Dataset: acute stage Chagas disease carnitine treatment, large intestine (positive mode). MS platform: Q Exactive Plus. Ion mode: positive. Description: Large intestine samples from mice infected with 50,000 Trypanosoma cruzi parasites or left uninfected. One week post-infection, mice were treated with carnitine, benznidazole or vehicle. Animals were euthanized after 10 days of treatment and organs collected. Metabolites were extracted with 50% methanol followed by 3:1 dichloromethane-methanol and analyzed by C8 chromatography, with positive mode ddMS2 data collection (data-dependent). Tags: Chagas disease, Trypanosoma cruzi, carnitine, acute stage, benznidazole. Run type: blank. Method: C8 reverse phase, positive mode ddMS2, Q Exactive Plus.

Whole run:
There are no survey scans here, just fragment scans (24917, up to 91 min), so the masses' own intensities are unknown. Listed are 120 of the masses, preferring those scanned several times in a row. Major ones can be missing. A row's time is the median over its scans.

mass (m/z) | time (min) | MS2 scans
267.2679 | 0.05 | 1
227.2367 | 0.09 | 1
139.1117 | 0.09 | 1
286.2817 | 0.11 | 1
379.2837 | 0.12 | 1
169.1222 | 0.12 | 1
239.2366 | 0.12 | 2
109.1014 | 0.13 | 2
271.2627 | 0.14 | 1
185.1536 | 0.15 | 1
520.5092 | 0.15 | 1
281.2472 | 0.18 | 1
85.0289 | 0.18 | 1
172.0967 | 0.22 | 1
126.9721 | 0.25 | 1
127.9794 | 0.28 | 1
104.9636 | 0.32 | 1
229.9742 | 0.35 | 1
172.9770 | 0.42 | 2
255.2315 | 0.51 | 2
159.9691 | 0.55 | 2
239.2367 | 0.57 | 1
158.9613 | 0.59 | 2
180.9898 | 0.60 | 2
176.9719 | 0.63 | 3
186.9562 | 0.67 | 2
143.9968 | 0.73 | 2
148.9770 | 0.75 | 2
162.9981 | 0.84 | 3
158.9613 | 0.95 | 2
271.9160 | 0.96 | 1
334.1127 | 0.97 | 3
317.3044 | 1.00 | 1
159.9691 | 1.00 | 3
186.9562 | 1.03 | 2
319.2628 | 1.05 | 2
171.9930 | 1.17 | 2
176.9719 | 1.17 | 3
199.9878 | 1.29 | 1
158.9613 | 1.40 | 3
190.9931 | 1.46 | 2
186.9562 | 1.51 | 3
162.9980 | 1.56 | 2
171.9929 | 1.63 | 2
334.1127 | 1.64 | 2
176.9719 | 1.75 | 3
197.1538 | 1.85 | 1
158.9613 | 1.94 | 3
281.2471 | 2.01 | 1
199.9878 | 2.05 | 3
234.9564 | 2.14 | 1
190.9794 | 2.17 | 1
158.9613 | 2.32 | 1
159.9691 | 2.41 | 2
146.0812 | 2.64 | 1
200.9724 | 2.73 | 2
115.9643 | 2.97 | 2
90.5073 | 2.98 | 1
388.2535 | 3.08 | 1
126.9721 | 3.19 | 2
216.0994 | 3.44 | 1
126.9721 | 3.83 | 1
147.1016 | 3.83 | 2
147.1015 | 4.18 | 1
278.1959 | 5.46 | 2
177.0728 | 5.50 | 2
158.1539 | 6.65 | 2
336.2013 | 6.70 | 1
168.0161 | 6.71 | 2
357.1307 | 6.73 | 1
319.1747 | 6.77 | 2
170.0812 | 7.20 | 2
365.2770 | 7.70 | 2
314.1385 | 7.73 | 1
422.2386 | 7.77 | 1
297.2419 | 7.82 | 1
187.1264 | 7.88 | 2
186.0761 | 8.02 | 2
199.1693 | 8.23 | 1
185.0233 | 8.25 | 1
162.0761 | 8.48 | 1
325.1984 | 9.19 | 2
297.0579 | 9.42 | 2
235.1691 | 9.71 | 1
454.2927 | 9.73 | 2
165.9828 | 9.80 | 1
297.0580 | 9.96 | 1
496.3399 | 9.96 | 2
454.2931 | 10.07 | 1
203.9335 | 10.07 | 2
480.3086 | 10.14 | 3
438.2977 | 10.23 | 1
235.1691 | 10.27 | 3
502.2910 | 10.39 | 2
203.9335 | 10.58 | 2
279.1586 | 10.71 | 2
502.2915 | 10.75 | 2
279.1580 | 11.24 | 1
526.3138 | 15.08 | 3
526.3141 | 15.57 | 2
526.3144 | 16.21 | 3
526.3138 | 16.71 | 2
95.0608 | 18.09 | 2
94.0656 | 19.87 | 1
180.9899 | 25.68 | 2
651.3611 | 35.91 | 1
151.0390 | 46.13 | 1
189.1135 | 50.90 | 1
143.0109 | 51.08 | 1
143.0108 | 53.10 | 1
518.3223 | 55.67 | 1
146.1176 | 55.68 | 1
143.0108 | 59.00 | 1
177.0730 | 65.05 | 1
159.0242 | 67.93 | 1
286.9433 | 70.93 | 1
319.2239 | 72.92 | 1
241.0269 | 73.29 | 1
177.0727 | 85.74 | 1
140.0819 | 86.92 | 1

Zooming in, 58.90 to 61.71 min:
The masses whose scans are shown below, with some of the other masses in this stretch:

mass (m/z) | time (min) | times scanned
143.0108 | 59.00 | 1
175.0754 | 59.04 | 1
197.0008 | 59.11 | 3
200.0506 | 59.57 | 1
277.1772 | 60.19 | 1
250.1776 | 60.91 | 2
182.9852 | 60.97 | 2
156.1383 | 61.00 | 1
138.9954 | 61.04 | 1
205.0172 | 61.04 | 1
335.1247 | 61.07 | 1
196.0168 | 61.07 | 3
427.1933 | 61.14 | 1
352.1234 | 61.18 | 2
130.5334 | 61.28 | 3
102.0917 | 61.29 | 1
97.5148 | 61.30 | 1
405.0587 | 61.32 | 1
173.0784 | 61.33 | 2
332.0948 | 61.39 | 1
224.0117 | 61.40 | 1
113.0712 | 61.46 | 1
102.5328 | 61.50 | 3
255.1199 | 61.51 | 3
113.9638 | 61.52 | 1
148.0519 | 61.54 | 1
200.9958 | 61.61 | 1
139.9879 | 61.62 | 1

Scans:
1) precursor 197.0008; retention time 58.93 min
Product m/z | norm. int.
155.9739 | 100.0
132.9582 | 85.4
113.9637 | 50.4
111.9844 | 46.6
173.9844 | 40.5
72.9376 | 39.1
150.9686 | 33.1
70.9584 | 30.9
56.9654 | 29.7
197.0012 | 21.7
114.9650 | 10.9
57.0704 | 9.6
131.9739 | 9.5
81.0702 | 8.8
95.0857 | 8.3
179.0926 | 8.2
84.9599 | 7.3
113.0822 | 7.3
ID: Reads as inorganic or metal-containing ion.

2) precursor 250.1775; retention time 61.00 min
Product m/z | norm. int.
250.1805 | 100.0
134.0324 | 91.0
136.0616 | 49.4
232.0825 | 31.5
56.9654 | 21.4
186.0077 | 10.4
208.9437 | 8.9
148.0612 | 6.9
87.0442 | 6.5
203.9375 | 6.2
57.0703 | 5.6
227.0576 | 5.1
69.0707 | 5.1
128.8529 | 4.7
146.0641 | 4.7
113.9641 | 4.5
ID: Fragments with one fitting formula: 136.0616 C5H6N5+, 87.0442 C4H7O2+, 57.0703 C4H9+. Often a marker: 136.0616 (protonated adenine); isomers are possible.

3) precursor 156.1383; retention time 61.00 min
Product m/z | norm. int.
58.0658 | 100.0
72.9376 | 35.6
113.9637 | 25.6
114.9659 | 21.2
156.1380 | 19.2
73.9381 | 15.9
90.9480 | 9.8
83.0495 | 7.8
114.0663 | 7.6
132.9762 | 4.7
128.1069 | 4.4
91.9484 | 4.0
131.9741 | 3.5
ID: Likely Triacetonamine, CC1(C)CC(=O)CC(C)(C)N1 (C9H17NO, [M+H]+). Class: Piperidines.
Ranked candidates for C9H17NO [M+H]+: Triacetonamine, CC1(C)CC(=O)CC(C)(C)N1: 88%; something else: 12%
Peak assignments: 156.1380 = precursor; 128.1069 = C7H14NO+ (loss of C2H4); 83.0495 = C5H7O+ (loss of C4H11N); 58.0658 = C3H8N+ (loss of C6H10O)

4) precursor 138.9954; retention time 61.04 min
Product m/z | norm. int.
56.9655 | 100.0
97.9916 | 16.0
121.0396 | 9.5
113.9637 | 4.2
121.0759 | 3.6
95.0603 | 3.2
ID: Reads as inorganic or metal-containing ion.

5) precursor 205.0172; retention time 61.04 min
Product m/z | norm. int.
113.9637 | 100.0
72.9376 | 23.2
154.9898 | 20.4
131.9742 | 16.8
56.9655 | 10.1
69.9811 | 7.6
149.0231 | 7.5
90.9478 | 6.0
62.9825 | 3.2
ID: Reads as inorganic or metal-containing ion.

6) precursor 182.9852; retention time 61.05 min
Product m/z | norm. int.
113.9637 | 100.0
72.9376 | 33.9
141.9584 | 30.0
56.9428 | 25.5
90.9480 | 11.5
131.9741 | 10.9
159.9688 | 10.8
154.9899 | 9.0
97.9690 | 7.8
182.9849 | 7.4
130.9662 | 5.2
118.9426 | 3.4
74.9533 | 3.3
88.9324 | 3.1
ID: Reads as inorganic or metal-containing ion.

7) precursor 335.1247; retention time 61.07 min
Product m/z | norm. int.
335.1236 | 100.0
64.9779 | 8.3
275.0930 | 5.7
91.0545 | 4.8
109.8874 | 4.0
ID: Ion formula probably C17H15N6O2+.

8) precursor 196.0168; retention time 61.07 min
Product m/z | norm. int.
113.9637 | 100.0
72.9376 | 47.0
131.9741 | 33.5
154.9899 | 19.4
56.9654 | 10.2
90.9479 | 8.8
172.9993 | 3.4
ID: Reads as inorganic or metal-containing ion.

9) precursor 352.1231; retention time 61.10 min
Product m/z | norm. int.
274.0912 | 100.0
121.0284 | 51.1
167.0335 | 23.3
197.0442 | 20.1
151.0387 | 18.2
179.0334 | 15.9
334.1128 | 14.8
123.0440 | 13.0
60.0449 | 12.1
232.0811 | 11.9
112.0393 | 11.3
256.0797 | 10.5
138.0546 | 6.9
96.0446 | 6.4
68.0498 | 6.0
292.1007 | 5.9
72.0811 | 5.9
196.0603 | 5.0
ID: C13H22NO10+; most likely C13H21NO10 as [M+H]+. No structure assigned. Class: Organooxygen compounds.
Ranked candidates for C13H21NO10 [M+H]+: N-Acetyl-9-O-acetylneuraminic acid, CC(=O)NC1C(O)CC(O)(C(=O)O)OC1C(O)C(O)COC(C)=O: 28%; CC(=O)NC1C(OC(C)=O)CC(O)(C(=O)O)OC1C(O)C(O)CO: 12%; 7-O-Acetyl-N-acetylneuraminic acid, CC(=O)NC1C(O)CC(O)(C(=O)O)OC1C(OC(C)=O)C(O)CO: 7%; CC(=O)NC1C(O)CC(OC(C)=O)(C(=O)O)OC1C(O)C(O)CO: 4%; CC(=O)N(C(C)=O)C1C(O)CC(O)(C(=O)O)OC1C(O)C(O)CO: 3%; something else: 46%
Peak assignments: 334.1128 = C13H20NO9+ (loss of H2O); 232.0811 = C9H14NO6+; 179.0334 = C9H7O4+; 167.0335 = C8H7O4+; 151.0387 = C8H7O3+; 138.0546 = C7H8NO2+; 123.0440 = C7H7O2+; 121.0284 = C7H5O2+; 112.0393 = C5H6NO2+; 96.0446 = C5H6NO+; 72.0811 = C4H10N+; 68.0498 = C4H6N+; 60.0449 = C2H6NO+

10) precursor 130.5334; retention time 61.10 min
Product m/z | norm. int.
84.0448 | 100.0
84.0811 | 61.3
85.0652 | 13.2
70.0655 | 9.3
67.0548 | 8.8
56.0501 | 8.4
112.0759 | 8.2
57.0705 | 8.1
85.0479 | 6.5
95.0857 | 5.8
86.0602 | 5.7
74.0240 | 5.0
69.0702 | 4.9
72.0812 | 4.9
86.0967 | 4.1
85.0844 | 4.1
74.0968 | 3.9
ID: Not annotated.

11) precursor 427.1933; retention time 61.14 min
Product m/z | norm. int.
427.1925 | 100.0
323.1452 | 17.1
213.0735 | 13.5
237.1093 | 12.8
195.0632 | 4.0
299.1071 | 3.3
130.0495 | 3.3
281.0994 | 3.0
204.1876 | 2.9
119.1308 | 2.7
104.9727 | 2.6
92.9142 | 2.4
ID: C19H32NaO9+; most likely C19H32O9 as [M+Na]+. No structure assigned. Class: Carboxylic acids and derivatives.
Ranked candidates for C19H32O9 [M+Na]+: CC(O)CC(=O)OC(C)CC(=O)OC(C)CC(=O)OC(C)CC(=O)OC(C)C (in silico): 20%; something else: 80%
Peak assignments: 427.1925 = precursor; 281.0994 = C12H18NaO6+; 237.1093 = C11H18NaO4+; 213.0735 = C8H14NaO5+; 204.1876 = C15H24+•; 195.0632 = C8H12NaO4+

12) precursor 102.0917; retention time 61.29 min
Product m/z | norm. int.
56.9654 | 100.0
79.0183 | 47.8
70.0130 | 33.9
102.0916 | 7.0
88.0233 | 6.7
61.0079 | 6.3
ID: Ion formula probably C5H12NO+. Another ion of the same compound would help confirm this. Some main peaks are unassigned, so the spectrum may be mixed.

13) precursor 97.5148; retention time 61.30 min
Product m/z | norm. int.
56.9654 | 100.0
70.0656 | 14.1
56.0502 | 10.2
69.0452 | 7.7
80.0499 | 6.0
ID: No confident match or formula.

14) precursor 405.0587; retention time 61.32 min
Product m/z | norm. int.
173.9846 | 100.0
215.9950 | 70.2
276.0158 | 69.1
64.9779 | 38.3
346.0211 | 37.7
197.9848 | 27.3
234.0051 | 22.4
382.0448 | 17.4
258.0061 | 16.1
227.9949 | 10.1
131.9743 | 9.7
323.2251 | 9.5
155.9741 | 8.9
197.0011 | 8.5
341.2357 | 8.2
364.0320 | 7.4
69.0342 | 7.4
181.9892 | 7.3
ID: Neutral losses: C5H7NO3 to 276.0158.

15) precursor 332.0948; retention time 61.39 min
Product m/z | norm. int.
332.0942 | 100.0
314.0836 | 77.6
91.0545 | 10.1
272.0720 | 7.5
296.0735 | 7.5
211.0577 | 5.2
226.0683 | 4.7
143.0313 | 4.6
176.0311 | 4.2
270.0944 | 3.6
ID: Ion formula C11H19NNaO9+; adduct and structure open.

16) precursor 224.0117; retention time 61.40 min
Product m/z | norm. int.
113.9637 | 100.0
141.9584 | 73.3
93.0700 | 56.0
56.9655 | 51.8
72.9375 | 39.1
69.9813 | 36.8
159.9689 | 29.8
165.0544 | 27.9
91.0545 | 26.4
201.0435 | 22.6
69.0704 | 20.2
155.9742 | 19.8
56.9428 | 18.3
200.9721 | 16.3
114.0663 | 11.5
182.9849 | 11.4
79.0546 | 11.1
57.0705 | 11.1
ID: Reads as iron adduct ion (FeC7H10N3O2+).

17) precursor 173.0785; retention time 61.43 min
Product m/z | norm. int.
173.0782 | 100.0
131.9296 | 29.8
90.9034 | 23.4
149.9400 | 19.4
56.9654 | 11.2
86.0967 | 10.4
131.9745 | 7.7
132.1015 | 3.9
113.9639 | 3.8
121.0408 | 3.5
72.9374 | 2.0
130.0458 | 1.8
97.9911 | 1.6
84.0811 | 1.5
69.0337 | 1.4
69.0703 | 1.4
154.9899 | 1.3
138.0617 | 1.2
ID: Unassigned.

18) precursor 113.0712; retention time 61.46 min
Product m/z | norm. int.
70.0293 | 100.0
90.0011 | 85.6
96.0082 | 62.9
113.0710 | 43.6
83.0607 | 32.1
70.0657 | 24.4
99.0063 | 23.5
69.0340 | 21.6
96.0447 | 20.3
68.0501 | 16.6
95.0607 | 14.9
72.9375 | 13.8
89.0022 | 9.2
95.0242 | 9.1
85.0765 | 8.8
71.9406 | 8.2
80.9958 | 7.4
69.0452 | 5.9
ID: Ion formula probably C5H9N2O+.
Peak assignments: 113.0710 = precursor; 96.0447 = C5H6NO+ (loss of NH3); 95.0607 = C5H7N2+ (loss of H2O); 85.0765 = C4H9N2+ (loss of CO); 83.0607 = C4H7N2+ (loss of CH2O); 70.0657 = C4H8N+ (loss of HNCO); 70.0293 = C3H4NO+ (loss of C2H5N); 69.0452 = C3H5N2+ (loss of C2H4O); 69.0340 = C4H5O+ (loss of CH4N2); 68.0501 = C4H6N+ (loss of CH3NO)

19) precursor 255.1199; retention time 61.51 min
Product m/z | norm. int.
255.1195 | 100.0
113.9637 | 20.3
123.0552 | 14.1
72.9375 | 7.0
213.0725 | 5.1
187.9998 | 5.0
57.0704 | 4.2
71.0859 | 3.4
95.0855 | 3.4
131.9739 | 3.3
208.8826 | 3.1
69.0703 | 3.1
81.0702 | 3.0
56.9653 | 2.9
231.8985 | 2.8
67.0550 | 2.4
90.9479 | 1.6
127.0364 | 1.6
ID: Ion formula probably C11H20NaO5+. The call may need more than this one scan.

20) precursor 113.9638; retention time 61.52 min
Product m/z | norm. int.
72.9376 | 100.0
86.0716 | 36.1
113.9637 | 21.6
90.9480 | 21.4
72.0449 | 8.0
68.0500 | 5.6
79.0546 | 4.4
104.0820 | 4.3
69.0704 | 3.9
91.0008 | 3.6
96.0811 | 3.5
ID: Reads as iron adduct ion (FeC2H4NO+).

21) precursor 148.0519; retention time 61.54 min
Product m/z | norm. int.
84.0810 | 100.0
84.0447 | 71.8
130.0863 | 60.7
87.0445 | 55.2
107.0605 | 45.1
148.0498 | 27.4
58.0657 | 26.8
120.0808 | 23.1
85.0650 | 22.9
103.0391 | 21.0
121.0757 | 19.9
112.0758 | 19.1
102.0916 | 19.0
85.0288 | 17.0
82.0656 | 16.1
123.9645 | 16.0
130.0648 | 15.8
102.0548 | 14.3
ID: Neutral losses: HCl to 112.0758. Fragments with one fitting formula: 112.0758 C6H10NO+, 87.0445 C4H7O2+, 85.0650 C5H9O+, 84.0810 C5H10N+, 84.0447 C4H6NO+, 82.0656 C5H8N+, 58.0657 C3H8N+. Often a marker: 84.0810 (lysine or pipecolate immonium), 84.0447 (glutamate or glutamine fragment); isomers are possible.

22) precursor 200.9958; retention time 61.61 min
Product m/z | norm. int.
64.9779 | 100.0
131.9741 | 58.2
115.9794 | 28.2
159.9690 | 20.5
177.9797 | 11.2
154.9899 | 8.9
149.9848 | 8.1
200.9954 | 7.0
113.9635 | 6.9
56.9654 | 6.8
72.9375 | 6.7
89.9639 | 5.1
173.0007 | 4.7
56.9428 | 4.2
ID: Reads as inorganic or metal-containing ion.

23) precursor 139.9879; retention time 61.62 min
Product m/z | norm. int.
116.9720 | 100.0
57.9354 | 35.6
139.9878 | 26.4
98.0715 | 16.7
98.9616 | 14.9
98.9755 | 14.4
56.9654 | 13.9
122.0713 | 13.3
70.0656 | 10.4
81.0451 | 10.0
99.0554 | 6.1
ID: Not annotated.

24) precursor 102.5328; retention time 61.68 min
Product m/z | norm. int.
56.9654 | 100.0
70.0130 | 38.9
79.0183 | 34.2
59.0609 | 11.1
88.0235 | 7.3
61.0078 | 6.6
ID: Unassigned.

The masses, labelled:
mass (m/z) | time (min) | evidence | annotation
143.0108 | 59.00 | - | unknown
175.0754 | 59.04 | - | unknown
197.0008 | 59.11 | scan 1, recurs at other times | probably an inorganic or metal-containing ion (perhaps background, or a peak's tail)
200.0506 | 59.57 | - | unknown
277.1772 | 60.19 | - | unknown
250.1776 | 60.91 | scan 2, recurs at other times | unknown (perhaps background, or a peak's tail)
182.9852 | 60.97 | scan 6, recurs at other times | probably an inorganic or metal-containing ion (perhaps background, or a peak's tail)
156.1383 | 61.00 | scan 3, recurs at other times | likely Triacetonamine, C9H17NO [M+H]+, usually a lab contaminant (perhaps background, or a peak's tail)
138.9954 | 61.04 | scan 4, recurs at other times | probably an inorganic or metal-containing ion (perhaps background, or a peak's tail)
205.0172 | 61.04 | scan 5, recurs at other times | probably an inorganic or metal-containing ion (perhaps background, or a peak's tail)
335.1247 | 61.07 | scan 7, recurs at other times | tentatively C17H15N6O2+ (perhaps background, or a peak's tail)
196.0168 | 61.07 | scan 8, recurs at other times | probably an inorganic or metal-containing ion (perhaps background, or a peak's tail)
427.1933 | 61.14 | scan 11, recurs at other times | probably C19H32O9 [M+Na]+ (perhaps background, or a peak's tail)
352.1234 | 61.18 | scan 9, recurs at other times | probably C13H21NO10 [M+H]+ (perhaps background, or a peak's tail)
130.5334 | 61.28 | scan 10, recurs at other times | unknown (perhaps background, or a peak's tail)
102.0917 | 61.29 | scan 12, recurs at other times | tentatively C5H12NO+ (the spectrum may be mixed) (perhaps background, or a peak's tail)
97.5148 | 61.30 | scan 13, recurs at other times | unknown (perhaps background, or a peak's tail)
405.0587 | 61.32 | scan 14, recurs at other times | unknown (perhaps background, or a peak's tail)
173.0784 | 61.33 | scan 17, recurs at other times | unknown (perhaps background, or a peak's tail)
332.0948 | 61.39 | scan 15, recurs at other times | probably C11H19NNaO9+ (perhaps background, or a peak's tail)
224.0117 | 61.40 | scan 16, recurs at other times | probably an iron adduct ion (perhaps background, or a peak's tail)
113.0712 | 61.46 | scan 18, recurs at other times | tentatively C5H9N2O+ (perhaps background, or a peak's tail)
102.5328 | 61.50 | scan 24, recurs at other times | unknown (perhaps background, or a peak's tail)
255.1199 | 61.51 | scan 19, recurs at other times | tentatively C11H20NaO5+ (perhaps background, or a peak's tail)
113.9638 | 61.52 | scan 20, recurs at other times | probably an iron adduct ion (perhaps background, or a peak's tail)
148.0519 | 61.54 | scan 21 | unknown
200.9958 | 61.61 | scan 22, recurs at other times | probably an inorganic or metal-containing ion (perhaps background, or a peak's tail)
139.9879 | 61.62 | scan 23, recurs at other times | unknown (perhaps background, or a peak's tail)